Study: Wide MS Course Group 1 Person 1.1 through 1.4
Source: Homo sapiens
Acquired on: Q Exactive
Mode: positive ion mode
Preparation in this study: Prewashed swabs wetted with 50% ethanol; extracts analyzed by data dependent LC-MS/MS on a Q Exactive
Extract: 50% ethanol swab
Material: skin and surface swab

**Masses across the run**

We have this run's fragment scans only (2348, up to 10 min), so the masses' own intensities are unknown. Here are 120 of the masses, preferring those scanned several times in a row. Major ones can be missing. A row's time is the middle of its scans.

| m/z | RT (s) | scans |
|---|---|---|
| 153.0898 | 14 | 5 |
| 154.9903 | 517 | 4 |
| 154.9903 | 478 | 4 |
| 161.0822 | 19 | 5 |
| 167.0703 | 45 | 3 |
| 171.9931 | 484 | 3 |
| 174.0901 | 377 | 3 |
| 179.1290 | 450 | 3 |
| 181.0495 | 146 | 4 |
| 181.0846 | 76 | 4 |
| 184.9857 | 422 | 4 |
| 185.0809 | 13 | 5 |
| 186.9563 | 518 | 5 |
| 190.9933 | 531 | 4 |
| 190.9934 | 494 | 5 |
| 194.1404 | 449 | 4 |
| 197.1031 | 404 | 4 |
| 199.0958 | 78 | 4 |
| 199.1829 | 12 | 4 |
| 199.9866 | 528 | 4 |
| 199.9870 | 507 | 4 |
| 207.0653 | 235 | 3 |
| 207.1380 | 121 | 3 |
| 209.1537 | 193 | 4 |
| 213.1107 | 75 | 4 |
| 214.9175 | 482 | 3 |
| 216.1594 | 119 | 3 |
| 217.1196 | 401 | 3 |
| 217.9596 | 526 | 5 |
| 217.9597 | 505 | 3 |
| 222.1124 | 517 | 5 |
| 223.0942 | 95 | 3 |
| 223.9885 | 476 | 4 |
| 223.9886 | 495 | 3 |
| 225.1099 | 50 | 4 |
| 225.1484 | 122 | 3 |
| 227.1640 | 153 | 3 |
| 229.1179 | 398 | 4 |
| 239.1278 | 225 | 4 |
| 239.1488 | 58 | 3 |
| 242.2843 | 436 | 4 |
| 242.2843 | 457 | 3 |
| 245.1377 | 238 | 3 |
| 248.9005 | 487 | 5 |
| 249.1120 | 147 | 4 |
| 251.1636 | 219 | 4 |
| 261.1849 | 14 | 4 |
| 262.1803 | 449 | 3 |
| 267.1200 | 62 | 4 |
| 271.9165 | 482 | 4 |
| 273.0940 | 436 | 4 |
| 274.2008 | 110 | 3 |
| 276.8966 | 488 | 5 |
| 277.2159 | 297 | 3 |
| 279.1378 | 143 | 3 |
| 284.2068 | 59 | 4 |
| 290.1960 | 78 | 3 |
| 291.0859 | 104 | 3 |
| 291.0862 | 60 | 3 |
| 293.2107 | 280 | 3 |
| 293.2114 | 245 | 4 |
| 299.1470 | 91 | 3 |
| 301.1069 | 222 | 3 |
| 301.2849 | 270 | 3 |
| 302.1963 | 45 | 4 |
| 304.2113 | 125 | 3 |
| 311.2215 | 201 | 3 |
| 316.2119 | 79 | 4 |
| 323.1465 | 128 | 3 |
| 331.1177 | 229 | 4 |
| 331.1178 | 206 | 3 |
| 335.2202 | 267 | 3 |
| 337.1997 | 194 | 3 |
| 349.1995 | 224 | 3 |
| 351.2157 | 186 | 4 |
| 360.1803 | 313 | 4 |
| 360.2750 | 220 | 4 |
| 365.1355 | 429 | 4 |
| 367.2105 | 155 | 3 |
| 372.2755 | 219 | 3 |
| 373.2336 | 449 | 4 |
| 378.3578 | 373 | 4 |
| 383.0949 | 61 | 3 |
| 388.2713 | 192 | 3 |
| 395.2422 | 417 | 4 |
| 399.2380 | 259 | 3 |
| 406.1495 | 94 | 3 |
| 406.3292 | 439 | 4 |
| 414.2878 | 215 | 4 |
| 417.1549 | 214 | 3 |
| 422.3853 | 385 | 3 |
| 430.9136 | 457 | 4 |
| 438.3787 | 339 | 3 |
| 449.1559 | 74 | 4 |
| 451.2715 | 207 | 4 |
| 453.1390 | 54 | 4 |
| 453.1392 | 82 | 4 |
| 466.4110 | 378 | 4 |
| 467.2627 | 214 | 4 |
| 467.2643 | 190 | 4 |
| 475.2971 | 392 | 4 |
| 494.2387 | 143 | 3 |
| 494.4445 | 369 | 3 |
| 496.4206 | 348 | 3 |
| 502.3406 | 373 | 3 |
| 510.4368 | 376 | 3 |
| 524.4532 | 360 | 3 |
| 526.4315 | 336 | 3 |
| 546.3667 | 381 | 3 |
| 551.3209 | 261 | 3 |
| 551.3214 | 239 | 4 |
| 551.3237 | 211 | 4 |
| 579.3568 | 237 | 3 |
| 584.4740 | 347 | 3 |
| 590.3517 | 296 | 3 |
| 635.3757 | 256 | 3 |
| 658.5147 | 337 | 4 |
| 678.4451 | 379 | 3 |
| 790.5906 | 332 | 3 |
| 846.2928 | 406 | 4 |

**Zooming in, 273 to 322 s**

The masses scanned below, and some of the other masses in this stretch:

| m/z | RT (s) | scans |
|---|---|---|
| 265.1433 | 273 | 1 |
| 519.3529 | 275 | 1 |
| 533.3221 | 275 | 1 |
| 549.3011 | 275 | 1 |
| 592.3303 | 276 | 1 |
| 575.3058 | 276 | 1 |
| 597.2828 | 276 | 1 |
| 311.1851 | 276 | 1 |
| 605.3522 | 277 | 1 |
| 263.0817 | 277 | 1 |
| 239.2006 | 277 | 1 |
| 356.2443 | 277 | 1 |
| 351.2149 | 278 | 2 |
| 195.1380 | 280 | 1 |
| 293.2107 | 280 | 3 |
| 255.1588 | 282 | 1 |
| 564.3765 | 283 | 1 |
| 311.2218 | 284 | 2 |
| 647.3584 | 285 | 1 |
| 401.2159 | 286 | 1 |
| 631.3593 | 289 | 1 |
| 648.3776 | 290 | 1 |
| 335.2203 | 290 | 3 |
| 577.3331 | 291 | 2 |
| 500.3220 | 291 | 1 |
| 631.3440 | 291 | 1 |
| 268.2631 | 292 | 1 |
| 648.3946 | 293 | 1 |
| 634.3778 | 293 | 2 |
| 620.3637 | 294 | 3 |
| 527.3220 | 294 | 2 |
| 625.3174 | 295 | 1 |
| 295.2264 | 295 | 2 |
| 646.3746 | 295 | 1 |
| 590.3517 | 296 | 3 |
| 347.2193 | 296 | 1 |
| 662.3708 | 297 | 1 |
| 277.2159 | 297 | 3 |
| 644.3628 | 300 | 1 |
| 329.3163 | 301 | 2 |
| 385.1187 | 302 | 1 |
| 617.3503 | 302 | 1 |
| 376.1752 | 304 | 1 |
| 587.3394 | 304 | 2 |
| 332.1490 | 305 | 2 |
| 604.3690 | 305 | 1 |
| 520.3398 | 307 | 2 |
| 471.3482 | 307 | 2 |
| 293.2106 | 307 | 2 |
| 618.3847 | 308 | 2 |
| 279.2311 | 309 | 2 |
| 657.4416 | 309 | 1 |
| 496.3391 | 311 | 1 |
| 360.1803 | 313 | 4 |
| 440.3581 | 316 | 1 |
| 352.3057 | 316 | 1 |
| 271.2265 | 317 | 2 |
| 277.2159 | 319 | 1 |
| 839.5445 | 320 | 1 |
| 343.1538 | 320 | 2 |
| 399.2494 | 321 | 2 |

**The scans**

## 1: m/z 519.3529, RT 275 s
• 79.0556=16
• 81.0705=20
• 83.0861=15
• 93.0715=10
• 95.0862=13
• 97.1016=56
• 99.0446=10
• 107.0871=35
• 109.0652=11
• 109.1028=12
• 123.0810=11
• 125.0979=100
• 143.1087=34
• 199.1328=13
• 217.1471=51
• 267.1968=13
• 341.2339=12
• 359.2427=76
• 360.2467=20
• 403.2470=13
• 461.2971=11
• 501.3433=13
Best ion formula, uncertain: C27H51O9+.

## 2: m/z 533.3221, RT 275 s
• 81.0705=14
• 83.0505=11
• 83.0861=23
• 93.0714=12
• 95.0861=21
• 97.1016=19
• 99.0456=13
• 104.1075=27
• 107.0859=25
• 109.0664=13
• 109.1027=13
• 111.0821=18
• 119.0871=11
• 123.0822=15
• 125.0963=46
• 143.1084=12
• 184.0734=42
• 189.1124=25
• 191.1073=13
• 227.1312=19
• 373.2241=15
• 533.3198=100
By mass alone: 107.0859 C8H11+, 104.1075 C5H14NO+, 97.1016 C7H13+, 95.0861 C7H11+, 83.0861 C6H11+, 81.0705 C6H9+. Commonly read as 104.1075 (choline), though other structures fit. No formula scored well. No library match.

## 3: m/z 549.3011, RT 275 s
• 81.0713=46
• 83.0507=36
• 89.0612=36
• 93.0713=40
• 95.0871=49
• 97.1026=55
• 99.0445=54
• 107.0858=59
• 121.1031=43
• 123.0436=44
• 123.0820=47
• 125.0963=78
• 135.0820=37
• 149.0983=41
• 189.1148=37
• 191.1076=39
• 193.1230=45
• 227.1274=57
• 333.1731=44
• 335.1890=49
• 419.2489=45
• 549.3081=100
Best ion formula, uncertain: C28H46NaO9+. This ion alone may not settle the call.

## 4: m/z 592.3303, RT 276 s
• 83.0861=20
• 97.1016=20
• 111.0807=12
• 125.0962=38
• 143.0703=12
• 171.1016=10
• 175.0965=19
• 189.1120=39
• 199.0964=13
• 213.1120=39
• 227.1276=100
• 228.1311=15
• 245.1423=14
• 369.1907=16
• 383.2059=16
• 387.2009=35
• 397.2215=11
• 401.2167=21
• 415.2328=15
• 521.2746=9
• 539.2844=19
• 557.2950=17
Best ion formula, uncertain: C28H50NO12+.
Peaks: m/z 83.0861 C6H11+ | m/z 97.1016 C7H13+ | m/z 111.0807 C7H11O+ | m/z 143.0703 C7H11O3+ | m/z 171.1016 C9H15O3+ | m/z 175.0965 C8H15O4+ | m/z 189.1120 C9H17O4+ | m/z 199.0964 C10H15O4+ | m/z 213.1120 C11H17O4+ | m/z 227.1276 C12H19O4+ | m/z 245.1423 C15H19NO2+• | m/z 369.1907 C19H29O7+ | m/z 383.2059 C20H31O7+ | m/z 387.2009 C19H31O8+ | m/z 397.2215 C21H33O7+ | m/z 401.2167 C20H33O8+ | m/z 415.2328 C21H35O8+ | m/z 521.2746 C28H41O9+ | m/z 539.2844 C28H43O10+ | m/z 557.2950 C28H45O11+

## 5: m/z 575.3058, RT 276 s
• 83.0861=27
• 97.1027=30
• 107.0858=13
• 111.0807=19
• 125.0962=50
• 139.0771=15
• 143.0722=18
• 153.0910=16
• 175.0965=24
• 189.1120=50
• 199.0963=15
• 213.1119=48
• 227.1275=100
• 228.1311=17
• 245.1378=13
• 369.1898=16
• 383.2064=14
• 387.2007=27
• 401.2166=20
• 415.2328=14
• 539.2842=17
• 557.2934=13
Best ion formula, uncertain: C28H47O12+.
Peaks: m/z 83.0861 C6H11+ | m/z 107.0858 C8H11+ | m/z 111.0807 C7H11O+ | m/z 153.0910 C9H13O2+ | m/z 175.0965 C8H15O4+ | m/z 189.1120 C9H17O4+ | m/z 199.0963 C10H15O4+ | m/z 213.1119 C11H17O4+ | m/z 227.1275 C12H19O4+ | m/z 245.1378 C12H21O5+ | m/z 369.1898 C19H29O7+ | m/z 383.2064 C20H31O7+ | m/z 387.2007 C19H31O8+ | m/z 401.2166 C20H33O8+ | m/z 415.2328 C21H35O8+ | m/z 539.2842 C28H43O10+

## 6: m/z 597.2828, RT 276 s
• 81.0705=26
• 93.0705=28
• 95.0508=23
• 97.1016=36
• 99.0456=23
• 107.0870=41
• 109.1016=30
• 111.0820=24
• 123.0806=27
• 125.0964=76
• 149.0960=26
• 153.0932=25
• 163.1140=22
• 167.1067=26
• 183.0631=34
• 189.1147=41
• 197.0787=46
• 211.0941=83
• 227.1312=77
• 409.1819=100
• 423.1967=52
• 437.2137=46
By mass alone: 149.0960 C10H13O+, 109.1016 C8H13+, 97.1016 C7H13+, 93.0705 C7H9+, 81.0705 C6H9+. No formula scored well. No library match.

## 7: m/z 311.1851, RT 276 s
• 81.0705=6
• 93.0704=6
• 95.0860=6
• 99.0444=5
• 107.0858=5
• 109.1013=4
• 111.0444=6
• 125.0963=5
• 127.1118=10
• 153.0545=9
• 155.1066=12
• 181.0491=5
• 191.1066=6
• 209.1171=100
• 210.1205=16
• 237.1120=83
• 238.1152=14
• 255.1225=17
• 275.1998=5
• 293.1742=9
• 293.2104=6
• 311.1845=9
C17H27O5+; most likely C17H26O5 as [M+H]+. No structure assigned. Confidence 0.89.
Peaks: m/z 81.0705 C6H9+ | m/z 93.0704 C7H9+ | m/z 95.0860 C7H11+ | m/z 99.0444 C5H7O2+ | m/z 107.0858 C8H11+ | m/z 109.1013 C8H13+ | m/z 111.0444 C6H7O2+ | m/z 127.1118 C8H15O+ | m/z 153.0545 C8H9O3+ | m/z 155.1066 C9H15O2+ | m/z 181.0491 C9H9O4+ | m/z 191.1066 C12H15O2+ | m/z 209.1171 C12H17O3+ | m/z 237.1120 C13H17O4+ | m/z 255.1225 C13H19O5+ | m/z 293.1742 C17H25O4+ | m/z 311.1845 C17H27O5+ precursor

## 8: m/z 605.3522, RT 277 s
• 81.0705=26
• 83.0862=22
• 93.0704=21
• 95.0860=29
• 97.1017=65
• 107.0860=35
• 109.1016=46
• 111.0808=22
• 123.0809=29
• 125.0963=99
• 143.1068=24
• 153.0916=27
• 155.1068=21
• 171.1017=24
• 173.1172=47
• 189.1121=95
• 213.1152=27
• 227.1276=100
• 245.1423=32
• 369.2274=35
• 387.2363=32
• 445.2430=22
Best ion formula, uncertain: C30H53O12+. Confidence 0.51.
Peaks: m/z 81.0705 C6H9+ | m/z 83.0862 C6H11+ | m/z 93.0704 C7H9+ | m/z 95.0860 C7H11+ | m/z 97.1017 C7H13+ | m/z 107.0860 C8H11+ | m/z 109.1016 C8H13+ | m/z 111.0808 C7H11O+ | m/z 143.1068 C8H15O2+ | m/z 153.0916 C9H13O2+ | m/z 155.1068 C9H15O2+ | m/z 171.1017 C9H15O3+ | m/z 173.1172 C9H17O3+ | m/z 189.1121 C9H17O4+ | m/z 227.1276 C12H19O4+ | m/z 369.2274 C20H33O6+ | m/z 445.2430 C22H37O9+

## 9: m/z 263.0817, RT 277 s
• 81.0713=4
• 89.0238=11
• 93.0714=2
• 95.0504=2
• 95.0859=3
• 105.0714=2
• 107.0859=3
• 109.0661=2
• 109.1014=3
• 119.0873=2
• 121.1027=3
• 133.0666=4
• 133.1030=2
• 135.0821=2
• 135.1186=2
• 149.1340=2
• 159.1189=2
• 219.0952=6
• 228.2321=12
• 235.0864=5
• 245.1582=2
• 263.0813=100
Mass differences fit CO to 235.0864. By mass alone: 109.1014 C8H13+, 107.0859 C8H11+, 95.0859 C7H11+, 89.0238 C3H5O3+. No formula scored well. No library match.

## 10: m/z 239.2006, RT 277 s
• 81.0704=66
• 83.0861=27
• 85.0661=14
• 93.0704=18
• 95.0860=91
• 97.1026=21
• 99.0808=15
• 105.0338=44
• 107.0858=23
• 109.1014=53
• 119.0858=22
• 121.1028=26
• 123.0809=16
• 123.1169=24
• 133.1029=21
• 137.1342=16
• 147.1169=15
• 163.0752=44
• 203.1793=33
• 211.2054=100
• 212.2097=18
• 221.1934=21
Ion formula C15H27O2+; adduct and structure open. Confidence 1.00.
Peaks: m/z 81.0704 C6H9+ | m/z 83.0861 C6H11+ | m/z 93.0704 C7H9+ | m/z 95.0860 C7H11+ | m/z 99.0808 C6H11O+ | m/z 107.0858 C8H11+ | m/z 109.1014 C8H13+ | m/z 119.0858 C9H11+ | m/z 123.1169 C9H15+ | m/z 203.1793 C15H23+ | m/z 211.2054 C14H27O+

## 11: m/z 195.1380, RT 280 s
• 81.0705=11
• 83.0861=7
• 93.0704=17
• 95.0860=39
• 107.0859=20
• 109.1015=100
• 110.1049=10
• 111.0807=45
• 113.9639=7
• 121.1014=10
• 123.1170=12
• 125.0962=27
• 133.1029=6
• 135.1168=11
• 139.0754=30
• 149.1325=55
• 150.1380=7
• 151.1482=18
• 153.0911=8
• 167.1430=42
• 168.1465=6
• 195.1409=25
C12H19O2+; most likely C12H18O2 as [M+H]+. No structure assigned. Confidence 0.88.
Peaks: m/z 81.0705 C6H9+ | m/z 83.0861 C6H11+ | m/z 93.0704 C7H9+ | m/z 95.0860 C7H11+ | m/z 107.0859 C8H11+ | m/z 109.1015 C8H13+ | m/z 111.0807 C7H11O+ | m/z 121.1014 C9H13+ | m/z 123.1170 C9H15+ | m/z 135.1168 C10H15+ | m/z 139.0754 C8H11O2+ | m/z 149.1325 C11H17+ | m/z 151.1482 C11H19+ | m/z 153.0911 C9H13O2+ | m/z 167.1430 C11H19O+

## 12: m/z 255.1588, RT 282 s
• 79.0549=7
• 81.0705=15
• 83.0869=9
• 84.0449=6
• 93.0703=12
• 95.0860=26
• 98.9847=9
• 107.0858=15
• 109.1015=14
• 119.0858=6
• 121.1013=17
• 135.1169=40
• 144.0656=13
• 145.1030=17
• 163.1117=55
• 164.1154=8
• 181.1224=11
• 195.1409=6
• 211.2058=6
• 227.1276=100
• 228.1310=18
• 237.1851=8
C14H23O4+; most likely C14H22O4 as [M+H]+. No structure assigned. Confidence 0.98.
Peaks: m/z 79.0549 C6H7+ | m/z 81.0705 C6H9+ | m/z 93.0703 C7H9+ | m/z 95.0860 C7H11+ | m/z 107.0858 C8H11+ | m/z 109.1015 C8H13+ | m/z 119.0858 C9H11+ | m/z 121.1013 C9H13+ | m/z 135.1169 C10H15+ | m/z 163.1117 C11H15O+ | m/z 181.1224 C11H17O2+ | m/z 227.1276 C12H19O4+

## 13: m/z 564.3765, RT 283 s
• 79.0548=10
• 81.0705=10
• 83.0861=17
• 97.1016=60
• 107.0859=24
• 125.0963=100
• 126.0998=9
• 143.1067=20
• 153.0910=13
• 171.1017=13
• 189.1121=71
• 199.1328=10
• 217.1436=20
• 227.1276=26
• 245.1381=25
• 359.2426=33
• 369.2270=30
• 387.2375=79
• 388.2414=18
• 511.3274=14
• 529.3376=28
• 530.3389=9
C28H54NO10+; most likely C28H50O10 as [M+NH4]+. No structure assigned. Confidence 0.96.
Peaks: m/z 79.0548 C6H7+ | m/z 81.0705 C6H9+ | m/z 83.0861 C6H11+ | m/z 97.1016 C7H13+ | m/z 107.0859 C8H11+ | m/z 143.1067 C8H15O2+ | m/z 153.0910 C9H13O2+ | m/z 171.1017 C9H15O3+ | m/z 189.1121 C9H17O4+ | m/z 199.1328 C11H19O3+ | m/z 217.1436 C11H21O4+ | m/z 227.1276 C12H19O4+ | m/z 245.1381 C12H21O5+ | m/z 359.2426 C19H35O6+ | m/z 387.2375 C20H35O7+ | m/z 511.3274 C28H47O8+ | m/z 529.3376 C28H49O9+

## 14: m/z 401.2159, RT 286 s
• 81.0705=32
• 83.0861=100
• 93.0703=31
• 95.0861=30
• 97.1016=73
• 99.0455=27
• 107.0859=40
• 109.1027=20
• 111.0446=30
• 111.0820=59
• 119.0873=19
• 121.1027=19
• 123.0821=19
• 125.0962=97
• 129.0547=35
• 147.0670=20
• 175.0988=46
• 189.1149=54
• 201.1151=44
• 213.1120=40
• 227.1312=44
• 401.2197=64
Ion formula C20H33O8+; adduct and structure open. This scan alone may not settle the call.

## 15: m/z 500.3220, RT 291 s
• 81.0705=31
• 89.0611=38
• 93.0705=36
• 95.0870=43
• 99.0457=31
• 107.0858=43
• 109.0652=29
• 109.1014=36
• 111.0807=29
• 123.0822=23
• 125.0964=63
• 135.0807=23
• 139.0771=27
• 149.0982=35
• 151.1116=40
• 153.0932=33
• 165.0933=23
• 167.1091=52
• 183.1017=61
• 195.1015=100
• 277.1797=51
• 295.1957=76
Ion formula C26H46NO8+; adduct and structure open. Confidence 0.98.
Peaks: m/z 81.0705 C6H9+ | m/z 93.0705 C7H9+ | m/z 107.0858 C8H11+ | m/z 109.0652 C7H9O+ | m/z 109.1014 C8H13+ | m/z 111.0807 C7H11O+ | m/z 151.1116 C10H15O+ | m/z 183.1017 C10H15O3+ | m/z 195.1015 C11H15O3+ | m/z 277.1797 C17H25O3+

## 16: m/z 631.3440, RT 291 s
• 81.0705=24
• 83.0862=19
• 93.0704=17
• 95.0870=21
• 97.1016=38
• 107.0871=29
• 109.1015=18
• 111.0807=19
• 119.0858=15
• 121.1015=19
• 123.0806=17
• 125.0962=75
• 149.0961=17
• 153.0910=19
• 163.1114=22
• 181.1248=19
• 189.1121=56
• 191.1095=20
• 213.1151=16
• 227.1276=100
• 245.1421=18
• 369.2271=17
By mass alone: 149.0961 C10H13O+, 121.1015 C9H13+, 119.0858 C9H11+, 111.0807 C7H11O+, 109.1015 C8H13+, 97.1016 C7H13+, 93.0704 C7H9+, 83.0862 C6H11+, 81.0705 C6H9+. Ranked ion formulas (unconfirmed): C30H51N2O12+, score 0.08. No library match.

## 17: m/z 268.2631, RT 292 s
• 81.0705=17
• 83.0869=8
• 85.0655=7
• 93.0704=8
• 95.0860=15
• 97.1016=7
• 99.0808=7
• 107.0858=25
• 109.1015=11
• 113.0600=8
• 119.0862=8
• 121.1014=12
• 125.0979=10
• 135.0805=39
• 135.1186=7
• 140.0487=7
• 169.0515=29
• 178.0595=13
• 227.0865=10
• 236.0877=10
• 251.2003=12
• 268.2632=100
Ion formula C17H34NO+; adduct and structure open. This ion alone may not settle the call.

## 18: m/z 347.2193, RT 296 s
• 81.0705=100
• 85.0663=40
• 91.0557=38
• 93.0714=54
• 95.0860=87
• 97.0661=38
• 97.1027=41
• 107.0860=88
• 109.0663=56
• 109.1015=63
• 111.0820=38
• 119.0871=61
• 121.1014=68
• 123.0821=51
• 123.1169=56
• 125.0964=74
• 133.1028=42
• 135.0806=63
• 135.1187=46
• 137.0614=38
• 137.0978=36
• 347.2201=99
Ion formula C19H32NaO4+; adduct and structure open. This ion alone may not settle the call.

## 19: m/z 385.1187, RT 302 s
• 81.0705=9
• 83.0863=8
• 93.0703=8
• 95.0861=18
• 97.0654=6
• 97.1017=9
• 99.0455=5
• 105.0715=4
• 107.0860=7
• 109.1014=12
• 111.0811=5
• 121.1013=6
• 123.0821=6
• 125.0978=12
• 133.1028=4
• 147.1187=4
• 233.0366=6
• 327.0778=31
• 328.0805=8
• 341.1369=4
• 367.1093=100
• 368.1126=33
Mass differences fit H2O to 367.1093. By mass alone: 121.1013 C9H13+, 111.0811 C7H11O+, 109.1014 C8H13+, 107.0860 C8H11+, 97.1017 C7H13+, 97.0654 C6H9O+, 95.0861 C7H11+, 93.0703 C7H9+, 83.0863 C6H11+, 81.0705 C6H9+. No formula scored well. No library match.

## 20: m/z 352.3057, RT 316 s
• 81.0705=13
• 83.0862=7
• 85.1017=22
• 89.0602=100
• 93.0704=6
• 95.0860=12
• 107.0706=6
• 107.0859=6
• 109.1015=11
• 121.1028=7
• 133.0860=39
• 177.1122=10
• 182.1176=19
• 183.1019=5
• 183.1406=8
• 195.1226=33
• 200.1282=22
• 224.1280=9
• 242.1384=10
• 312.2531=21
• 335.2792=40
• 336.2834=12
Tentatively 2-[2-[2-(2-decoxyethoxy)ethoxy]ethoxy]ethanol, CCCCCCCCCCOCCOCCOCCOCCO or a related isomer (C18H38O5, [M+NH4]+). Confidence 0.51.
Candidates for C18H38O5 [M+NH4]+, with the chance of each: 2-[2-[2-(2-decoxyethoxy)ethoxy]ethoxy]ethanol, CCCCCCCCCCOCCOCCOCCOCCO 0.43 | 2-[2-[2-[2-(8-methylnonoxy)ethoxy]ethoxy]ethoxy]ethanol, CC(C)CCCCCCCOCCOCCOCCOCCO 0.06 | not listed 0.51
Peaks: m/z 81.0705 C6H9+ | m/z 83.0862 C6H11+ | m/z 85.1017 C6H13+ | m/z 93.0704 C7H9+ | m/z 95.0860 C7H11+ | m/z 107.0706 C4H11O3+ | m/z 107.0859 C8H11+ | m/z 109.1015 C8H13+ | m/z 195.1226 C8H19O5+ | m/z 335.2792 C18H39O5+

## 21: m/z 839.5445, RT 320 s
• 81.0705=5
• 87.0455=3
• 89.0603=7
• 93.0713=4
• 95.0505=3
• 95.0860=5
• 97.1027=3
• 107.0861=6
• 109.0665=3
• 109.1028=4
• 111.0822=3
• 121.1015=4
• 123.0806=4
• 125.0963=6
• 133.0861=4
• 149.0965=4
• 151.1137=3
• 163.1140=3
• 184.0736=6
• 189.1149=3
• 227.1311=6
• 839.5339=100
By mass alone: 149.0965 C10H13O+, 133.0861 C6H13O3+, 121.1015 C9H13+, 107.0861 C8H11+, 95.0860 C7H11+, 89.0603 C4H9O2+, 81.0705 C6H9+. Commonly read as 133.0861 (polyethylene glycol unit), 89.0603 (polyethylene glycol unit), though other structures fit. No formula scored well. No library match.

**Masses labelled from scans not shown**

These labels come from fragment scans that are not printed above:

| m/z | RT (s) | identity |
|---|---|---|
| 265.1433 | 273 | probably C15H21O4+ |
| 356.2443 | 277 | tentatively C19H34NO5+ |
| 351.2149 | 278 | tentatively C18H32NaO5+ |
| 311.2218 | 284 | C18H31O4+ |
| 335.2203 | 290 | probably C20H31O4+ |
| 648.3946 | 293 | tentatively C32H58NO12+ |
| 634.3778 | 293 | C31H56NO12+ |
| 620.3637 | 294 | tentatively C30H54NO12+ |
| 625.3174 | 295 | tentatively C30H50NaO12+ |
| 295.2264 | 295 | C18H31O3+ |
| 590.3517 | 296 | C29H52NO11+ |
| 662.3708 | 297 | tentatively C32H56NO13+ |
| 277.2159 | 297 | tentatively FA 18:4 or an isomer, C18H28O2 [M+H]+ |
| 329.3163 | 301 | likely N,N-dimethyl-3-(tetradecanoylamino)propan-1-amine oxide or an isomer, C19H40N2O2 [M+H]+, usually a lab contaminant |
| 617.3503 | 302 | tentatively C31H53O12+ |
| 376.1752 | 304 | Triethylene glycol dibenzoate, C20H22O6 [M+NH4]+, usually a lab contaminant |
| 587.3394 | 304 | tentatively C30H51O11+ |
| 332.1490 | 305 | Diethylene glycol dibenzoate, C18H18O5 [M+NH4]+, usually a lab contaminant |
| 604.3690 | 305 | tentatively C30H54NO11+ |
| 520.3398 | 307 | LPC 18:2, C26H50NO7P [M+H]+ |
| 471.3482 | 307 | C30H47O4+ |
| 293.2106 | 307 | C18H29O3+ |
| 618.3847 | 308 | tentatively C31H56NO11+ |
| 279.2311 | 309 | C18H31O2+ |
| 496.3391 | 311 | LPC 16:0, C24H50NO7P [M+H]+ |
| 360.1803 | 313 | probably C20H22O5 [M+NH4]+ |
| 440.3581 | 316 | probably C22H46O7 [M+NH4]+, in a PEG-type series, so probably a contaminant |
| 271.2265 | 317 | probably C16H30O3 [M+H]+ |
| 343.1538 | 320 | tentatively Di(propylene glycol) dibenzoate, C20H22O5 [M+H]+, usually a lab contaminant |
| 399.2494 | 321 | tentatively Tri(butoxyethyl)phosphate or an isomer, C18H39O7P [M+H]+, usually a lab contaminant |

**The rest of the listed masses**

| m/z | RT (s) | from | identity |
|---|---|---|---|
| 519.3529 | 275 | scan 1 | tentatively C27H51O9+ |
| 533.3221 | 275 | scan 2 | not assigned |
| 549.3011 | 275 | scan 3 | tentatively C28H46NaO9+ |
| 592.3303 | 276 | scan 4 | tentatively C28H50NO12+ |
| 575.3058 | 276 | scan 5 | tentatively C28H47O12+ |
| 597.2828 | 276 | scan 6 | not assigned |
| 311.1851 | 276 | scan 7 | probably C17H26O5 [M+H]+ |
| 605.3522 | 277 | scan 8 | tentatively C30H53O12+ |
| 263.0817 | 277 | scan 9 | not assigned |
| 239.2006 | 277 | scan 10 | C15H27O2+ |
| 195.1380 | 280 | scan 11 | probably C12H18O2 [M+H]+ |
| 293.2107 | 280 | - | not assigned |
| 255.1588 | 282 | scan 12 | probably C14H22O4 [M+H]+ |
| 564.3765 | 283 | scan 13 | probably C28H50O10 [M+NH4]+ |
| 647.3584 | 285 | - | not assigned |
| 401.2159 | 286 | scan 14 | probably C20H33O8+ |
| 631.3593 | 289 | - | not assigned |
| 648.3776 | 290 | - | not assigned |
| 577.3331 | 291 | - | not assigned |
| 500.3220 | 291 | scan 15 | C26H46NO8+ |
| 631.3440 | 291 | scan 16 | not assigned |
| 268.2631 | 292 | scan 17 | probably C17H34NO+ |
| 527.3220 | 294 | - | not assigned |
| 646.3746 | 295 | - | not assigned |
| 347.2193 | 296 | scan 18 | probably C19H32NaO4+ |
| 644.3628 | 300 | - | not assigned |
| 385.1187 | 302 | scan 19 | not assigned |
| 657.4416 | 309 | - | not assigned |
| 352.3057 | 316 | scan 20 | tentatively 2-[2-[2-(2-decoxyethoxy)ethoxy]ethoxy]ethanol or an isomer, C18H38O5 [M+NH4]+, usually a lab contaminant |
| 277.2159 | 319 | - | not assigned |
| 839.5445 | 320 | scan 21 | not assigned |